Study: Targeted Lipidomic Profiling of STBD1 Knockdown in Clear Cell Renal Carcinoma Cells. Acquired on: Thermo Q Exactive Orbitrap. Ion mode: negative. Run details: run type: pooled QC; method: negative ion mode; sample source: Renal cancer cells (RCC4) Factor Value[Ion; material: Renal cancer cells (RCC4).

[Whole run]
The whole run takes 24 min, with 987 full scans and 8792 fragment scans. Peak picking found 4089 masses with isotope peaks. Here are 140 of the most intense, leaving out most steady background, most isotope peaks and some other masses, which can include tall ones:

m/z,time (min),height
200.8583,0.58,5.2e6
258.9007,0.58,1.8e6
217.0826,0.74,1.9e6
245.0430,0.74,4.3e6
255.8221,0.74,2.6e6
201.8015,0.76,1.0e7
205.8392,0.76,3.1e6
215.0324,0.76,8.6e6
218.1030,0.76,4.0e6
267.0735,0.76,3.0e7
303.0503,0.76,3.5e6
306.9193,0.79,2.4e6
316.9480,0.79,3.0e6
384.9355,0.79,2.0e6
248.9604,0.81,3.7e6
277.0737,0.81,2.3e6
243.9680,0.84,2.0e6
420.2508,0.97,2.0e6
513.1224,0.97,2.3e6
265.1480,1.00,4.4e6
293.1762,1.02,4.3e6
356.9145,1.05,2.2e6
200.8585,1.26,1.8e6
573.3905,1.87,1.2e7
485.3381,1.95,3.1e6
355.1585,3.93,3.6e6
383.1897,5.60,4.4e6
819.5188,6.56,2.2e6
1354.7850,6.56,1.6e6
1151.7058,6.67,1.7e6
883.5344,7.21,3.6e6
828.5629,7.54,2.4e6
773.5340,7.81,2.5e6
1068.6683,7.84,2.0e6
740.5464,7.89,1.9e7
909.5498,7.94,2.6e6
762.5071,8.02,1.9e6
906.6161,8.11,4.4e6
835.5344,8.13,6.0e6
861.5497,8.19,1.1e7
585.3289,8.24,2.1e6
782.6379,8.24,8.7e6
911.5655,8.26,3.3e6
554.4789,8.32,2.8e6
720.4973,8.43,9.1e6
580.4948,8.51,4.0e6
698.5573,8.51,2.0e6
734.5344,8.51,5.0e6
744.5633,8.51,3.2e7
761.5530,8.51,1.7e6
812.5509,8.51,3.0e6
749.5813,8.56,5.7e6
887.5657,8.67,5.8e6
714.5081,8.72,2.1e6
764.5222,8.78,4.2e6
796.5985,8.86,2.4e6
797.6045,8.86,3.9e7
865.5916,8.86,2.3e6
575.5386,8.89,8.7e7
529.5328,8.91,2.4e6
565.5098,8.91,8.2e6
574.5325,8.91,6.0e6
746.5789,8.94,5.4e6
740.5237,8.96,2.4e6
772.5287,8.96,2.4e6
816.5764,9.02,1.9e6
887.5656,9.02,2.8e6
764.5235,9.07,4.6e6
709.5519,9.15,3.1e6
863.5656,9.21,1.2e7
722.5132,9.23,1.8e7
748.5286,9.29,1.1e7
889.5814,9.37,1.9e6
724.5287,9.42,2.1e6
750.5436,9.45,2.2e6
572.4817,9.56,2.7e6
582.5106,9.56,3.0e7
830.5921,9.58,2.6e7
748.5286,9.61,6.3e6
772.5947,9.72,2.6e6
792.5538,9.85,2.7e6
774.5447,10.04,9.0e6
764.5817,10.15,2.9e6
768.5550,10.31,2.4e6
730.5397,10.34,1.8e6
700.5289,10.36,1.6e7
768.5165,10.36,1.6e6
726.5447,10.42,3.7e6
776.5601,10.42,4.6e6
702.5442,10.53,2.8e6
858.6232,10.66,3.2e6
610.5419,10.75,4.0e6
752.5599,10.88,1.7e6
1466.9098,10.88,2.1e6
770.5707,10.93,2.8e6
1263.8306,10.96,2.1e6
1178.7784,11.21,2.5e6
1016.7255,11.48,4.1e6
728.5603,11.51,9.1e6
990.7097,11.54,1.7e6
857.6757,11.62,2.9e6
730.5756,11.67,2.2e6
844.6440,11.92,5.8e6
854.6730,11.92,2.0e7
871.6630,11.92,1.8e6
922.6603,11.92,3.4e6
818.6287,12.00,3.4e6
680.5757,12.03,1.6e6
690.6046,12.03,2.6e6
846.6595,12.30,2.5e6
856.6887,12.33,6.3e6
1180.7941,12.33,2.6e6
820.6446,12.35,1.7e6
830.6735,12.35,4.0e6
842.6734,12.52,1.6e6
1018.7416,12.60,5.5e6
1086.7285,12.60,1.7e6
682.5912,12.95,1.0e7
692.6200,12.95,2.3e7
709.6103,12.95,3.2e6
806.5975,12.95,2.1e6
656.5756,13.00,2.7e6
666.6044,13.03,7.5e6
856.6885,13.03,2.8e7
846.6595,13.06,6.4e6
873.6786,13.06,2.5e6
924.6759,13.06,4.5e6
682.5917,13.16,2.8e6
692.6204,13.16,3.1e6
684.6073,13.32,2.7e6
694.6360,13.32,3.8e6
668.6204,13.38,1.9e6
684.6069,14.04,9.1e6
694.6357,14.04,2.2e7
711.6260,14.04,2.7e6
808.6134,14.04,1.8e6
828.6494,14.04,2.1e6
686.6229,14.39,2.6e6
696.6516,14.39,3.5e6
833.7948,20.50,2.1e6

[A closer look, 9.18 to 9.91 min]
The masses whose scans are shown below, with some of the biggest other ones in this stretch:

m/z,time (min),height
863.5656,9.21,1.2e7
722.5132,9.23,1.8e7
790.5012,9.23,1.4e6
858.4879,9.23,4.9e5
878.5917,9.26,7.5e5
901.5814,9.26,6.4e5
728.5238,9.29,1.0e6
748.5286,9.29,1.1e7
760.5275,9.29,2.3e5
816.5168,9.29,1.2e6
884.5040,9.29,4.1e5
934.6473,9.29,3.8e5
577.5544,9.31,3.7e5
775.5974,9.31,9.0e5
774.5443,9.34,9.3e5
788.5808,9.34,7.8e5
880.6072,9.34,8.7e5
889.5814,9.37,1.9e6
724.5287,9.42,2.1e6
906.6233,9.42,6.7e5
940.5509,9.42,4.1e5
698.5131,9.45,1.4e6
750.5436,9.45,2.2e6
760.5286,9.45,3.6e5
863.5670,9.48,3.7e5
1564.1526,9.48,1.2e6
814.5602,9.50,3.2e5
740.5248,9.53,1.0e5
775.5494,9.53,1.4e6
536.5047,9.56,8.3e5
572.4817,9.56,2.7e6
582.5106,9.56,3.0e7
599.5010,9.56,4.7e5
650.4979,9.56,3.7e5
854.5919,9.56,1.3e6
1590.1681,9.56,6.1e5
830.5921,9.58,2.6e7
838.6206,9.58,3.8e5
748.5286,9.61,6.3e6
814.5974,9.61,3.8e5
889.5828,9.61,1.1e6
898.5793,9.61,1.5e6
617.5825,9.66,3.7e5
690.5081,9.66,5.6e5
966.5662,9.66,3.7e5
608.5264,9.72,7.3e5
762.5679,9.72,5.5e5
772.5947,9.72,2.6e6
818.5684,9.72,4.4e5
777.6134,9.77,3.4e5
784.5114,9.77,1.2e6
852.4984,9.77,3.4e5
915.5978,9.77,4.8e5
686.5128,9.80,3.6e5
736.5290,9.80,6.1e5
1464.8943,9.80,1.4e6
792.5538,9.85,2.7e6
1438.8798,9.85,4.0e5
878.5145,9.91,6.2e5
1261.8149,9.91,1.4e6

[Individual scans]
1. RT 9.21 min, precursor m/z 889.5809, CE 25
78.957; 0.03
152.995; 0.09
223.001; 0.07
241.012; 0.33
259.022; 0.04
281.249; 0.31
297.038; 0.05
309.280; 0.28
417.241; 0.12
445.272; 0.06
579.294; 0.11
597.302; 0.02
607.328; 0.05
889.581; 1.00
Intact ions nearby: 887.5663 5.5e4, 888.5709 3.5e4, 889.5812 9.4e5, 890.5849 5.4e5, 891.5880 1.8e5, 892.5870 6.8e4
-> Fragments are those of a phosphatidylinositol. Mass fits PI 18:1_20:1, C47H87O13P, as [M-H]-.
Peak formulas, by exact mass: 889.581 = precursor; 579.294 = C27H48O11P-; 445.272 = C23H42O6P-; 417.241 = C21H38O6P-; 309.280 = C20H37O2-; 297.038 = C9H14O9P-; 281.249 = C18H33O2-; 259.022 = C6H12O9P-; 241.012 = C6H10O8P-; 223.001 = C6H8O7P-

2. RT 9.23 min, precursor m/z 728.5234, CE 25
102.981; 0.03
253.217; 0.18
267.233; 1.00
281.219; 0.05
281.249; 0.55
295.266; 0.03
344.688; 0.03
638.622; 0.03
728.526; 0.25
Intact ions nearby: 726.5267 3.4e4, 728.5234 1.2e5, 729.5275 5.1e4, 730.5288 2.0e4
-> Ion C40H75NO8P-, likely [M-H]- of C40H76NO8P; structure open. Estimated probability 1.00. Class: Glycerophospholipids.
Peak formulas, by exact mass: 728.526 = precursor; 281.249 = C18H33O2-; 267.233 = C17H31O2-; 253.217 = C16H29O2-

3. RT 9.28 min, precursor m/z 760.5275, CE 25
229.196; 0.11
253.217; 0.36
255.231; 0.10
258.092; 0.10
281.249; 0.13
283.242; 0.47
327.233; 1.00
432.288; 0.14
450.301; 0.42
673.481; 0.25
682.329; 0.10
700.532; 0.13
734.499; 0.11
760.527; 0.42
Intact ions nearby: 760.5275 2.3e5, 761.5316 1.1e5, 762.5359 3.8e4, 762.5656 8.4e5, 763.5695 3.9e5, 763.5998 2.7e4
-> Ion C44H75NO7P-, likely [M-H]- of C44H76NO7P; structure open. Estimated probability 0.94. Class: Glycerophospholipids.
Peak formulas, by exact mass: 760.527 = precursor; 450.301 = C29H40NO3-; 432.288 = C22H43NO5P-; 327.233 = C22H31O2-; 283.242 = C21H31-; 281.249 = C18H33O2-; 258.092 = C18H12NO-; 253.217 = C16H29O2-; 229.196 = C17H25-

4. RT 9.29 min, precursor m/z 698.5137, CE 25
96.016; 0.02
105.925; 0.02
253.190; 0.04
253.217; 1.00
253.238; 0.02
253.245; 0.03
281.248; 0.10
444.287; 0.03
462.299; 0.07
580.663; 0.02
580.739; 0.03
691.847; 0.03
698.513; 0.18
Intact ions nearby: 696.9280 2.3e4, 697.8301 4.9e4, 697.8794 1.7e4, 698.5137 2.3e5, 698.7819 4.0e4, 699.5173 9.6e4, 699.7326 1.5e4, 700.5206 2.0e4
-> [M-H]- of PE O-34:3, C39H74NO7P. Estimated probability 0.98.
Peak formulas, by exact mass: 698.513 = precursor; 462.299 = C23H45NO6P-; 281.248 = C18H33O2-; 253.217 = C16H29O2-

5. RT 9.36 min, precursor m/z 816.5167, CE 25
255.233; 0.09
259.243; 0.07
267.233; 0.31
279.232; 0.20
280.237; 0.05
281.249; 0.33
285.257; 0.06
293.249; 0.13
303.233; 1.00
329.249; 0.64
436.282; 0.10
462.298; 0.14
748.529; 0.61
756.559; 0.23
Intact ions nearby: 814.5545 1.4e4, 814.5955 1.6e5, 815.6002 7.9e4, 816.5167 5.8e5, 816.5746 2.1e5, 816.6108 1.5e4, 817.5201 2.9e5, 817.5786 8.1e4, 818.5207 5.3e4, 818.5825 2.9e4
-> [M-H+HCOONa]- of PE O-38:6, C43H76NO7P. Another ion of the same compound would help confirm this. Estimated probability 0.90.
Peak formulas, by exact mass: 748.529 = C43H75NO7P- (CHNaO2 lost); 329.249 = C22H33O2-; 303.233 = C20H31O2-; 293.249 = C19H33O2-; 281.249 = C18H33O2-; 279.232 = C18H31O2-; 267.233 = C17H31O2-; 259.243 = C19H31-; 255.233 = C16H31O2-

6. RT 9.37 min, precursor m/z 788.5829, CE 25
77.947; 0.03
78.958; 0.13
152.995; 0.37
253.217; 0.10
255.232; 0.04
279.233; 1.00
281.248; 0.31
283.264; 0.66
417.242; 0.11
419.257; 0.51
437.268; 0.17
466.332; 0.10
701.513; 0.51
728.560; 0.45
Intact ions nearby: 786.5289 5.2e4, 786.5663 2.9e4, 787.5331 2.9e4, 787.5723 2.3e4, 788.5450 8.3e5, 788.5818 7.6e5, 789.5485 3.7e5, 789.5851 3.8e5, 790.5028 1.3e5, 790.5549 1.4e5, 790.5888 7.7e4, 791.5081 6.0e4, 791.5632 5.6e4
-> Best ion formula, uncertain: C43H83NO9P-. Estimated probability 0.82. Class: Glycerophospholipids. The spectrum may be mixed.
Peak formulas, by exact mass: 728.560 = C41H79NO7P- (C2H4O2 lost); 701.513 = C39H74O8P- (C4H9NO lost); 437.268 = C21H42O7P-; 419.257 = C21H40O6P-; 417.242 = C21H38O6P-; 283.264 = C18H35O2-; 281.248 = C18H33O2-; 279.233 = C18H31O2-; 253.217 = C16H29O2-; 152.995 = C3H6O5P-

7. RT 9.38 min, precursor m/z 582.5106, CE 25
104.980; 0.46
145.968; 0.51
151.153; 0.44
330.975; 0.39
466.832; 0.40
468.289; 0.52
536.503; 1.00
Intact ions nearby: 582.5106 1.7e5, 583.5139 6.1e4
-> The ion is C35H68NO5-. Much of the strong signal is not assigned to this ion.

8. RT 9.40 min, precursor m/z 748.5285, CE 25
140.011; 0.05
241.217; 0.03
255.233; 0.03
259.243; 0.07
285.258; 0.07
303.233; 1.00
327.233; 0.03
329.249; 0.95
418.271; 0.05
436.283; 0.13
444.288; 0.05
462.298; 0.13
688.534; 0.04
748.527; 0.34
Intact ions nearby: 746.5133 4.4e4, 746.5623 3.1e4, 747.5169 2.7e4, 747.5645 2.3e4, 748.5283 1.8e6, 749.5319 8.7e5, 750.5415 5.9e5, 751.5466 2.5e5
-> Appears at about the same time as scan 5, and together they fit one molecule, C43H76NO7P, as [M-H+HCOONa]- there and [M-H]- here. So this ion is probably C43H75NO7P-.
Peak formulas, by exact mass: 748.527 = precursor; 462.298 = C23H45NO6P-; 444.288 = C23H43NO5P-; 436.283 = C21H43NO6P-; 329.249 = C22H33O2-; 303.233 = C20H31O2-; 285.258 = C21H33-; 259.243 = C19H31-; 140.011 = C2H7NO4P-

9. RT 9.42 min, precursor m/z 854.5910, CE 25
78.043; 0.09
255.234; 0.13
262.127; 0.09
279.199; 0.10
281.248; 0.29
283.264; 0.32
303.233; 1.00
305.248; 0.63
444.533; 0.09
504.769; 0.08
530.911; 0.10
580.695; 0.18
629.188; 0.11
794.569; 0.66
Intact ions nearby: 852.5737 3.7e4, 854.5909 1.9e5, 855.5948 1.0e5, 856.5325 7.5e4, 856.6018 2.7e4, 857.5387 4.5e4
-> phosphatidylcholine; PC 38:4; C46H84NO8P; [M+HCOO]-.
Peak formulas, by exact mass: 794.569 = C45H81NO8P- (C2H4O2 lost); 305.248 = C20H33O2-; 303.233 = C20H31O2-; 283.264 = C18H35O2-; 281.248 = C18H33O2-

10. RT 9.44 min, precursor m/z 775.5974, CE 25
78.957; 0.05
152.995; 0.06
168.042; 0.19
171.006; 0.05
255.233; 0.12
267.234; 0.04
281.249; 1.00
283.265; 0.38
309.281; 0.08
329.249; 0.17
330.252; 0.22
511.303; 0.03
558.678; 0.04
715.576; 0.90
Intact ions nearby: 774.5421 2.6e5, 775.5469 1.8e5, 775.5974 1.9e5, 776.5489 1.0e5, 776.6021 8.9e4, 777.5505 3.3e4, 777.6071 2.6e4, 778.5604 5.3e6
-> SM 36:1;O2, C41H83N2O6P, [M+HCOO]-; sphingomyelin by its class-specific fragments.
Peak formulas, by exact mass: 715.576 = C40H80N2O6P- (C2H4O2 lost); 329.249 = C22H33O2-; 283.265 = C18H35O2-; 281.249 = C18H33O2-; 255.233 = C16H31O2-; 171.006 = C3H8O6P-; 168.042 = C4H11NO4P-; 152.995 = C3H6O5P-

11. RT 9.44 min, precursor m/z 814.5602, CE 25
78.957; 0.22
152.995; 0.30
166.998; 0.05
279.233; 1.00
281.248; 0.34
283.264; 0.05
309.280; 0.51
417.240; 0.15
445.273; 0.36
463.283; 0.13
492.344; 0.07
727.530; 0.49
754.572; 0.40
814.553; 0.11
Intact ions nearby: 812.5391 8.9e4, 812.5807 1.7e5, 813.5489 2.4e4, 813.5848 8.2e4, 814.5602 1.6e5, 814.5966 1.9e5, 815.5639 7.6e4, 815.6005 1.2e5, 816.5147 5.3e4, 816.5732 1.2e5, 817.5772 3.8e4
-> [M-H]- of PS 38:2, C44H82NO10P. Estimated probability 0.99.
Peak formulas, by exact mass: 814.553 = precursor; 463.283 = C23H44O7P-; 445.273 = C23H42O6P-; 417.240 = C21H38O6P-; 309.280 = C20H37O2-; 283.264 = C18H35O2-; 281.248 = C18H33O2-; 279.233 = C18H31O2-; 152.995 = C3H6O5P-

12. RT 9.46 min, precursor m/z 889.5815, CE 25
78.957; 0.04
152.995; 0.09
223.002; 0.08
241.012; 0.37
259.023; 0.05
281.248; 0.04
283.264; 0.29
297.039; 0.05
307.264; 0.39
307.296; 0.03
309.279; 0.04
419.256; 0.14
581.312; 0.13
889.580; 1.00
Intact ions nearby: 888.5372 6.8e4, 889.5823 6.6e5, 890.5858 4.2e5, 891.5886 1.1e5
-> Lipid: PI 18:0_20:2 (C47H87O13P, [M-H]-).
Peak formulas, by exact mass: 889.580 = precursor; 419.256 = C21H40O6P-; 309.279 = C20H37O2-; 307.264 = C20H35O2-; 297.039 = C9H14O9P-; 283.264 = C18H35O2-; 281.248 = C18H33O2-; 241.012 = C6H10O8P-; 223.002 = C6H8O7P-; 152.995 = C3H6O5P-

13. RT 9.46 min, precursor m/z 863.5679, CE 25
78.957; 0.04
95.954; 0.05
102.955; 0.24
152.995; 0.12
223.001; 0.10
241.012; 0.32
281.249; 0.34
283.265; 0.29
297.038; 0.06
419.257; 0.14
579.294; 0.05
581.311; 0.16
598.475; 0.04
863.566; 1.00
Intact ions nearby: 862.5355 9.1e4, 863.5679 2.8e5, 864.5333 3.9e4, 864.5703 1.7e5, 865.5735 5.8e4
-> Lipid: PI 18:0_18:1 (C45H85O13P, [M-H]-). Double-bond positions are not determined.
Peak formulas, by exact mass: 863.566 = precursor; 579.294 = C27H48O11P-; 419.257 = C21H40O6P-; 297.038 = C9H14O9P-; 283.265 = C18H35O2-; 281.249 = C18H33O2-; 241.012 = C6H10O8P-; 223.001 = C6H8O7P-; 152.995 = C3H6O5P-

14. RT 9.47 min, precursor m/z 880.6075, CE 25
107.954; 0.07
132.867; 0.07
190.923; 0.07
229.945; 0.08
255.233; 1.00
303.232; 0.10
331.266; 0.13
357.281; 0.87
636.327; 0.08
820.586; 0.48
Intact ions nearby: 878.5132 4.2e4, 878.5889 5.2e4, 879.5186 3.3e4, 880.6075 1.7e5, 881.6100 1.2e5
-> [M+HCOO]- of PC 16:0_24:5, C48H86NO8P (rule-based lipid annotation). Double-bond positions are not determined.
Peak formulas, by exact mass: 820.586 = C47H83NO8P- (C2H4O2 lost); 357.281 = C24H37O2-; 303.232 = C20H31O2-; 255.233 = C16H31O2-

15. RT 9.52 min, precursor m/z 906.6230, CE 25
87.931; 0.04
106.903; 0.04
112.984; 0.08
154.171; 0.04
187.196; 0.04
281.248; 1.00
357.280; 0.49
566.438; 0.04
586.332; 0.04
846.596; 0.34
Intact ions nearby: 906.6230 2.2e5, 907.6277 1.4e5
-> The ion is C51H89NO10P-. Estimated probability 0.99. Class: Glycerophospholipids.
Peak formulas, by exact mass: 357.280 = C24H37O2-; 281.248 = C18H33O2-

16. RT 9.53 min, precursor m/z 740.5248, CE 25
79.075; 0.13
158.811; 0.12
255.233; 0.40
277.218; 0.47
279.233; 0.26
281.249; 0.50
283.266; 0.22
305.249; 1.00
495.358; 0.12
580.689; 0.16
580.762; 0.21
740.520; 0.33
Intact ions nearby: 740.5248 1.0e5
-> Ion C41H75NO8P-, likely [M-H]- of C41H76NO8P; structure open. Estimated probability 0.95. Class: Glycerophospholipids.
Peak formulas, by exact mass: 740.520 = precursor; 305.249 = C20H33O2-; 281.249 = C18H33O2-; 279.233 = C18H31O2-; 277.218 = C18H29O2-; 255.233 = C16H31O2-

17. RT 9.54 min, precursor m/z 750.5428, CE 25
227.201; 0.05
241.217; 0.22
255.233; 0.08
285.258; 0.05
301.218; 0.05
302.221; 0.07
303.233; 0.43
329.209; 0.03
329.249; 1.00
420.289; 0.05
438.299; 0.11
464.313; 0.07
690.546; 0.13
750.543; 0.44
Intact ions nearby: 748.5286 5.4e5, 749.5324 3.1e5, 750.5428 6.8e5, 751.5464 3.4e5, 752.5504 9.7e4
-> Ion C43H77NO7P-, likely [M-H]- of C43H78NO7P; structure open. Estimated probability 0.96. Class: Glycerophospholipids.
Peak formulas, by exact mass: 750.543 = precursor; 464.313 = C23H47NO6P-; 438.299 = C21H45NO6P-; 420.289 = C21H43NO5P-; 329.249 = C22H33O2-; 303.233 = C20H31O2-; 301.218 = C20H29O2-; 285.258 = C21H33-; 255.233 = C16H31O2-; 241.217 = C15H29O2-; 227.201 = C14H27O2-

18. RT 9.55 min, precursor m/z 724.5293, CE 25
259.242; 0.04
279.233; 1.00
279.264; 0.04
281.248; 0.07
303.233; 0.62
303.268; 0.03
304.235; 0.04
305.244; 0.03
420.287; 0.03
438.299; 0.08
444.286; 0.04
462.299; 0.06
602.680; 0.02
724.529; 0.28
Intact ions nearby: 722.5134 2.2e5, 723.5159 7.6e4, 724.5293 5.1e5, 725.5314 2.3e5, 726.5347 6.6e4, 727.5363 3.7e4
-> Ion C41H75NO7P-, likely [M-H]- of C41H76NO7P; structure open. Estimated probability 0.91. Class: Glycerophospholipids.
Peak formulas, by exact mass: 724.529 = precursor; 462.299 = C23H45NO6P-; 438.299 = C21H45NO6P-; 303.233 = C20H31O2-; 281.248 = C18H33O2-; 279.233 = C18H31O2-

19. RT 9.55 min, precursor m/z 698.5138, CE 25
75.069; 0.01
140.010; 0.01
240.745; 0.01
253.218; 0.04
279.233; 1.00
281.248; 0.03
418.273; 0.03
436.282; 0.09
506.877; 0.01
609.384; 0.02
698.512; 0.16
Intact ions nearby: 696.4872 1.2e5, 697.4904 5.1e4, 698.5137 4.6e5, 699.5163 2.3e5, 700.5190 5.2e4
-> Ion C39H73NO7P-, likely [M-H]- of C39H74NO7P; structure open. Estimated probability 0.98. Class: Glycerophospholipids.
Peak formulas, by exact mass: 698.512 = precursor; 279.233 = C18H31O2-; 253.218 = C16H29O2-

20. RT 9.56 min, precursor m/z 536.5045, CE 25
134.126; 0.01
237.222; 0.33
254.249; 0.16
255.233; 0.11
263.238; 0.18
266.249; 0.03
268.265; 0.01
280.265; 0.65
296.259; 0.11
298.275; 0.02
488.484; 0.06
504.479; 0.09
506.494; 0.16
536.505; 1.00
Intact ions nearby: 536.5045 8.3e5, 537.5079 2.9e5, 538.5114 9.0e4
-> Appears at about the same time as scan 7, and together they fit one molecule, C34H67NO3, as [M+HCOO]- there and [M-H]- here. [M-H]- of Cer 34:1;O2, C34H67NO3; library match, given at the level the spectrum supports. Belongs to ceramide.
Peak formulas, by exact mass: 536.505 = precursor; 506.494 = C33H64NO2- (CH2O lost); 504.479 = C33H62NO2- (CH4O lost); 488.484 = C33H62NO- (CH4O2 lost); 296.259 = C18H34NO2-; 280.265 = C18H34NO-; 263.238 = C18H31O-; 255.233 = C16H31O2-; 254.249 = C16H32NO-; 237.222 = C16H29O-

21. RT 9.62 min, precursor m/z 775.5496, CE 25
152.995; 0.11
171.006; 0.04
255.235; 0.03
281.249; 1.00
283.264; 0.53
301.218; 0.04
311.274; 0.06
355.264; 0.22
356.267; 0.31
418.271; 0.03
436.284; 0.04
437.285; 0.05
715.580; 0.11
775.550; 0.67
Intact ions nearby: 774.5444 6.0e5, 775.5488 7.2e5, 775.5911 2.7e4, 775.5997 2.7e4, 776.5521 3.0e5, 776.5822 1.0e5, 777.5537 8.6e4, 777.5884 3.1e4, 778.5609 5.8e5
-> Fragments are those of a phosphatidylglycerol (or its isomer BMP). Mass fits PG 18:0_18:1, C42H81O10P, as [M-H]-.
Peak formulas, by exact mass: 775.550 = precursor; 355.264 = C24H35O2-; 311.274 = C23H35-; 283.264 = C18H35O2-; 281.249 = C18H33O2-; 171.006 = C3H8O6P-; 152.995 = C3H6O5P-

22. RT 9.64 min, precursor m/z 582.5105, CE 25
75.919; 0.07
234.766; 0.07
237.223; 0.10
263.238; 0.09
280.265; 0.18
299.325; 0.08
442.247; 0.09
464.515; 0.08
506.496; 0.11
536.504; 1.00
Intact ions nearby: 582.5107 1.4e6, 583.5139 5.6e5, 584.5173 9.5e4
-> Appears at about the same time as scan 20, and together they fit one molecule, C34H67NO3, as [M-H]- there and [M+HCOO]- here. So this ion is probably C35H68NO5-.
Peak formulas, by exact mass: 536.504 = C34H66NO3- (CH2O2 lost); 280.265 = C18H34NO-; 263.238 = C18H31O-; 237.223 = C16H29O-

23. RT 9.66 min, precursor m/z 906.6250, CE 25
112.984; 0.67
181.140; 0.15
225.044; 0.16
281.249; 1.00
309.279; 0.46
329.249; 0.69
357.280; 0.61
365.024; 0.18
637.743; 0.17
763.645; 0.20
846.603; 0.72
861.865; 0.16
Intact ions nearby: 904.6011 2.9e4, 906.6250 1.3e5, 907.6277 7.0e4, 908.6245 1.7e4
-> Lipid: PC 42:6 (C50H88NO8P, [M+HCOO]-).
Peak formulas, by exact mass: 846.603 = C49H85NO8P- (C2H4O2 lost); 763.645 = C47H87O7- (C4H2NO3P lost); 357.280 = C24H37O2-; 329.249 = C22H33O2-; 309.279 = C20H37O2-; 281.249 = C18H33O2-; 225.044 = C13H7NO3-•

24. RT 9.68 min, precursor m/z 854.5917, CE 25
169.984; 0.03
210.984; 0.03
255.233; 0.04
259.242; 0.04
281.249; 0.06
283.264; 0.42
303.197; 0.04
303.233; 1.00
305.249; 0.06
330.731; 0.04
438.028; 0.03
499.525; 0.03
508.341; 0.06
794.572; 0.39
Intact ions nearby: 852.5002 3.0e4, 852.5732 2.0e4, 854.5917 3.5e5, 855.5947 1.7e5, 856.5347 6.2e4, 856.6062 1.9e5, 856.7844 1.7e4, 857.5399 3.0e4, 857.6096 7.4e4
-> PC 18:0_20:4, C46H84NO8P, [M+HCOO]-; phosphatidylcholine by its class-specific fragments.
Peak formulas, by exact mass: 794.572 = C45H81NO8P- (C2H4O2 lost); 508.341 = C25H51NO7P-; 305.249 = C20H33O2-; 303.233 = C20H31O2-; 283.264 = C18H35O2-; 281.249 = C18H33O2-

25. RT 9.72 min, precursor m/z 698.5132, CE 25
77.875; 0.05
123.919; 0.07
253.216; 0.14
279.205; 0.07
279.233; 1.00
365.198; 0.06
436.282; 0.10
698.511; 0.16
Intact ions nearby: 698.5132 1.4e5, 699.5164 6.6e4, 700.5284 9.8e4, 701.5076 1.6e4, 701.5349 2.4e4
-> Ion C39H73NO7P-, likely [M-H]- of C39H74NO7P; structure open. Estimated probability 0.97. Class: Glycerophospholipids.
Peak formulas, by exact mass: 698.511 = precursor; 436.282 = C21H43NO6P-; 279.233 = C18H31O2-; 253.216 = C16H29O2-

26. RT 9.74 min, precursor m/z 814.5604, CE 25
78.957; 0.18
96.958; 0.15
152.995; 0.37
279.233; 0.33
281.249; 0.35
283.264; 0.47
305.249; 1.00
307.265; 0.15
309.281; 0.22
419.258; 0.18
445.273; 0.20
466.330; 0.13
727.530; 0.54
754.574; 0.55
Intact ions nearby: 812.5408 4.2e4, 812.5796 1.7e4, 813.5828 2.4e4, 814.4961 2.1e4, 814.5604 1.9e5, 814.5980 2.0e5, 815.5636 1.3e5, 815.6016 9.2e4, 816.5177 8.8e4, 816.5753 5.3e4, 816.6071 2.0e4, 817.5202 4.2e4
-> [M-H]- of PS 38:2, C44H82NO10P. Estimated probability 0.90.
Peak formulas, by exact mass: 727.530 = C41H76O8P- (C3H5NO2 lost); 466.330 = C23H49NO6P-; 445.273 = C23H42O6P-; 309.281 = C20H37O2-; 307.265 = C20H35O2-; 305.249 = C20H33O2-; 283.264 = C18H35O2-; 281.249 = C18H33O2-; 279.233 = C18H31O2-

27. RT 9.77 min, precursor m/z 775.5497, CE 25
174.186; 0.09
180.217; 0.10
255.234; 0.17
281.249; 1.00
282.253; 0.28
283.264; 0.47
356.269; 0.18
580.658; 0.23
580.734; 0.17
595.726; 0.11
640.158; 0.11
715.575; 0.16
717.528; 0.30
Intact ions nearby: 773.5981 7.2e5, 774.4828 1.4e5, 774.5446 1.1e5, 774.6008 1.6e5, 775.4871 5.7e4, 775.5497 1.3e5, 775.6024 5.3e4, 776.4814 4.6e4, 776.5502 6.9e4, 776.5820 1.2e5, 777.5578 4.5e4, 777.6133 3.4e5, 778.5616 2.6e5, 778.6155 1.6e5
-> Ion C42H80O10P-, likely [M-H]- of C42H81O10P; structure open.

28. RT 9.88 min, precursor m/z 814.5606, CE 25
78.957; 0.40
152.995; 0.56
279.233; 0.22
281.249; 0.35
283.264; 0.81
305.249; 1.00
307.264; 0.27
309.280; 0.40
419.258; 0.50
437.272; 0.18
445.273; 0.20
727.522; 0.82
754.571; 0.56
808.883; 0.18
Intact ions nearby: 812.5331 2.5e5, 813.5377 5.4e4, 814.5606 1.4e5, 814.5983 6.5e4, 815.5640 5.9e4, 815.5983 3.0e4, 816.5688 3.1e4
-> Ion C44H81NO10P-, likely [M-H]- of C44H82NO10P; structure open. Estimated probability 0.93. Class: Glycerophospholipids.
Peak formulas, by exact mass: 445.273 = C23H42O6P-; 437.272 = C31H35NO-•; 419.258 = C21H40O6P-; 309.280 = C20H37O2-; 307.264 = C20H35O2-; 305.249 = C20H33O2-; 283.264 = C18H35O2-; 281.249 = C18H33O2-; 279.233 = C18H31O2-; 152.995 = C3H6O5P-

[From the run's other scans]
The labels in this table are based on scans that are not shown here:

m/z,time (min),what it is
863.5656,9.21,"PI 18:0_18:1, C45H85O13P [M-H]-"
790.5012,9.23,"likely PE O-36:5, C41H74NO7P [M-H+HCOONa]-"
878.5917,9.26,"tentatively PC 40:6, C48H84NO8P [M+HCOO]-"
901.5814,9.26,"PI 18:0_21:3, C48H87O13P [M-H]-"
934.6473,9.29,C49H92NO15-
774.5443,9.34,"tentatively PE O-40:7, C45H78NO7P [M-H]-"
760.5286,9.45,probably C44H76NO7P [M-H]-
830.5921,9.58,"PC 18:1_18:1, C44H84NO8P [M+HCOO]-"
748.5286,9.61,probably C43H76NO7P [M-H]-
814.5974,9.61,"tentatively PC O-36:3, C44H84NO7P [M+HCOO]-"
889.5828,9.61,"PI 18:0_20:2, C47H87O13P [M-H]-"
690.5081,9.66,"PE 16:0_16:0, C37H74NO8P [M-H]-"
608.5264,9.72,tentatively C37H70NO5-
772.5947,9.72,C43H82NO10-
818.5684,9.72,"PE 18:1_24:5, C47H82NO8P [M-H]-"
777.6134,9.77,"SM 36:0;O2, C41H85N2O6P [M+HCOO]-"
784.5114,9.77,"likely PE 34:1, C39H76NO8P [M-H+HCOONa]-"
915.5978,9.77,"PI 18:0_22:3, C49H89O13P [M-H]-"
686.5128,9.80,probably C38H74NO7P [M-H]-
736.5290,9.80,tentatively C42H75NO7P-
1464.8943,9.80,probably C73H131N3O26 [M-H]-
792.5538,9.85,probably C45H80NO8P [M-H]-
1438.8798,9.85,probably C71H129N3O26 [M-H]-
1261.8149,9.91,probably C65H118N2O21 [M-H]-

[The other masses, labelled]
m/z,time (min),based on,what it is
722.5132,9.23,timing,probably [M-H]- of the molecule that gives 790.5012 (likely PE O-36:5)
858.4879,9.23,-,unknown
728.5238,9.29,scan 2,probably C40H76NO8P [M-H]-
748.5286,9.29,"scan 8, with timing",probably [M-H]- of the molecule that gives 816.5168 (likely PE O-38:6)
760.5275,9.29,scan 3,probably C44H76NO7P [M-H]-
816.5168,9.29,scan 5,"likely PE O-38:6, C43H76NO7P [M-H+HCOONa]-"
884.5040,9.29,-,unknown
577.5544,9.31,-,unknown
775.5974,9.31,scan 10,"SM 36:1;O2, C41H83N2O6P [M+HCOO]-"
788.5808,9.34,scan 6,tentatively C43H83NO9P- (the spectrum may be mixed)
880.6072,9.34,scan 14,"PC 16:0_24:5, C48H86NO8P [M+HCOO]-"
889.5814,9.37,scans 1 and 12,"PI 18:1_20:1, C47H87O13P [M-H]-"
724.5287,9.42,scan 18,probably C41H76NO7P [M-H]-
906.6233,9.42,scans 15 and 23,"PC 42:6, C50H88NO8P [M+HCOO]-"
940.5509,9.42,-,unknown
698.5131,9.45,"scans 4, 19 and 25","PE O-34:3, C39H74NO7P [M-H]-"
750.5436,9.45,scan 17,probably C43H78NO7P [M-H]-
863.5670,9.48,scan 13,"PI 18:0_18:1, C45H85O13P [M-H]-"
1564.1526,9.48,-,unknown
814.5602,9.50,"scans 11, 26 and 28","PS 38:2, C44H82NO10P [M-H]-"
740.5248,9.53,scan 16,probably C41H76NO8P [M-H]-
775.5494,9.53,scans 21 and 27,"PG 18:0_18:1 or its isomer BMP, C42H81O10P [M-H]-"
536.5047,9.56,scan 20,"putatively Cer 34:1;O2, C34H67NO3 [M-H]-"
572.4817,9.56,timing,probably [M+Cl]- of the molecule that gives 536.5047 (putatively Cer 34:1;O2)
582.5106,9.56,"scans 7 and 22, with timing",probably [M+HCOO]- of the molecule that gives 536.5047 (putatively Cer 34:1;O2)
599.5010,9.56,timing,probably [M+NO3]- of the molecule that gives 536.5047 (putatively Cer 34:1;O2)
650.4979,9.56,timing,probably [M+CF3COO]- of the molecule that gives 536.5047 (putatively Cer 34:1;O2)
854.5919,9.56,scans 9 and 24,"PC 38:4, C46H84NO8P [M+HCOO]-"
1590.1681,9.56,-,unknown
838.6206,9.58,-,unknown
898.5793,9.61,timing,probably [M+HCOO+HCOONa]- of the molecule that gives 830.5921 (PC 18:1_18:1)
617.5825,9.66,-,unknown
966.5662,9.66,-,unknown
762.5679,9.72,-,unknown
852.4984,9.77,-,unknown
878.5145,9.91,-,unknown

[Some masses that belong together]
- At 9.23 min, 2 masses probably come from one molecule, likely PE O-36:5 (C41H74NO7P): 790.5012 [M-H+HCOONa]- and 722.5132 [M-H]-.
- At 9.29 min, 2 masses probably come from one molecule, likely PE O-38:6 (C43H76NO7P): 816.5168 [M-H+HCOONa]- and 748.5286 [M-H]-.
- At 9.56 min, 5 masses probably come from one molecule, putatively Cer 34:1;O2 (C34H67NO3): 536.5047 [M-H]-, 582.5106 [M+HCOO]-, 572.4817 [M+Cl]-, 599.5010 [M+NO3]- and 650.4979 [M+CF3COO]-.
- At 9.58 min, 2 masses probably come from one molecule, PC 18:1_18:1 (C44H84NO8P): 830.5921 [M+HCOO]- and 898.5793 [M+HCOO+HCOONa]-.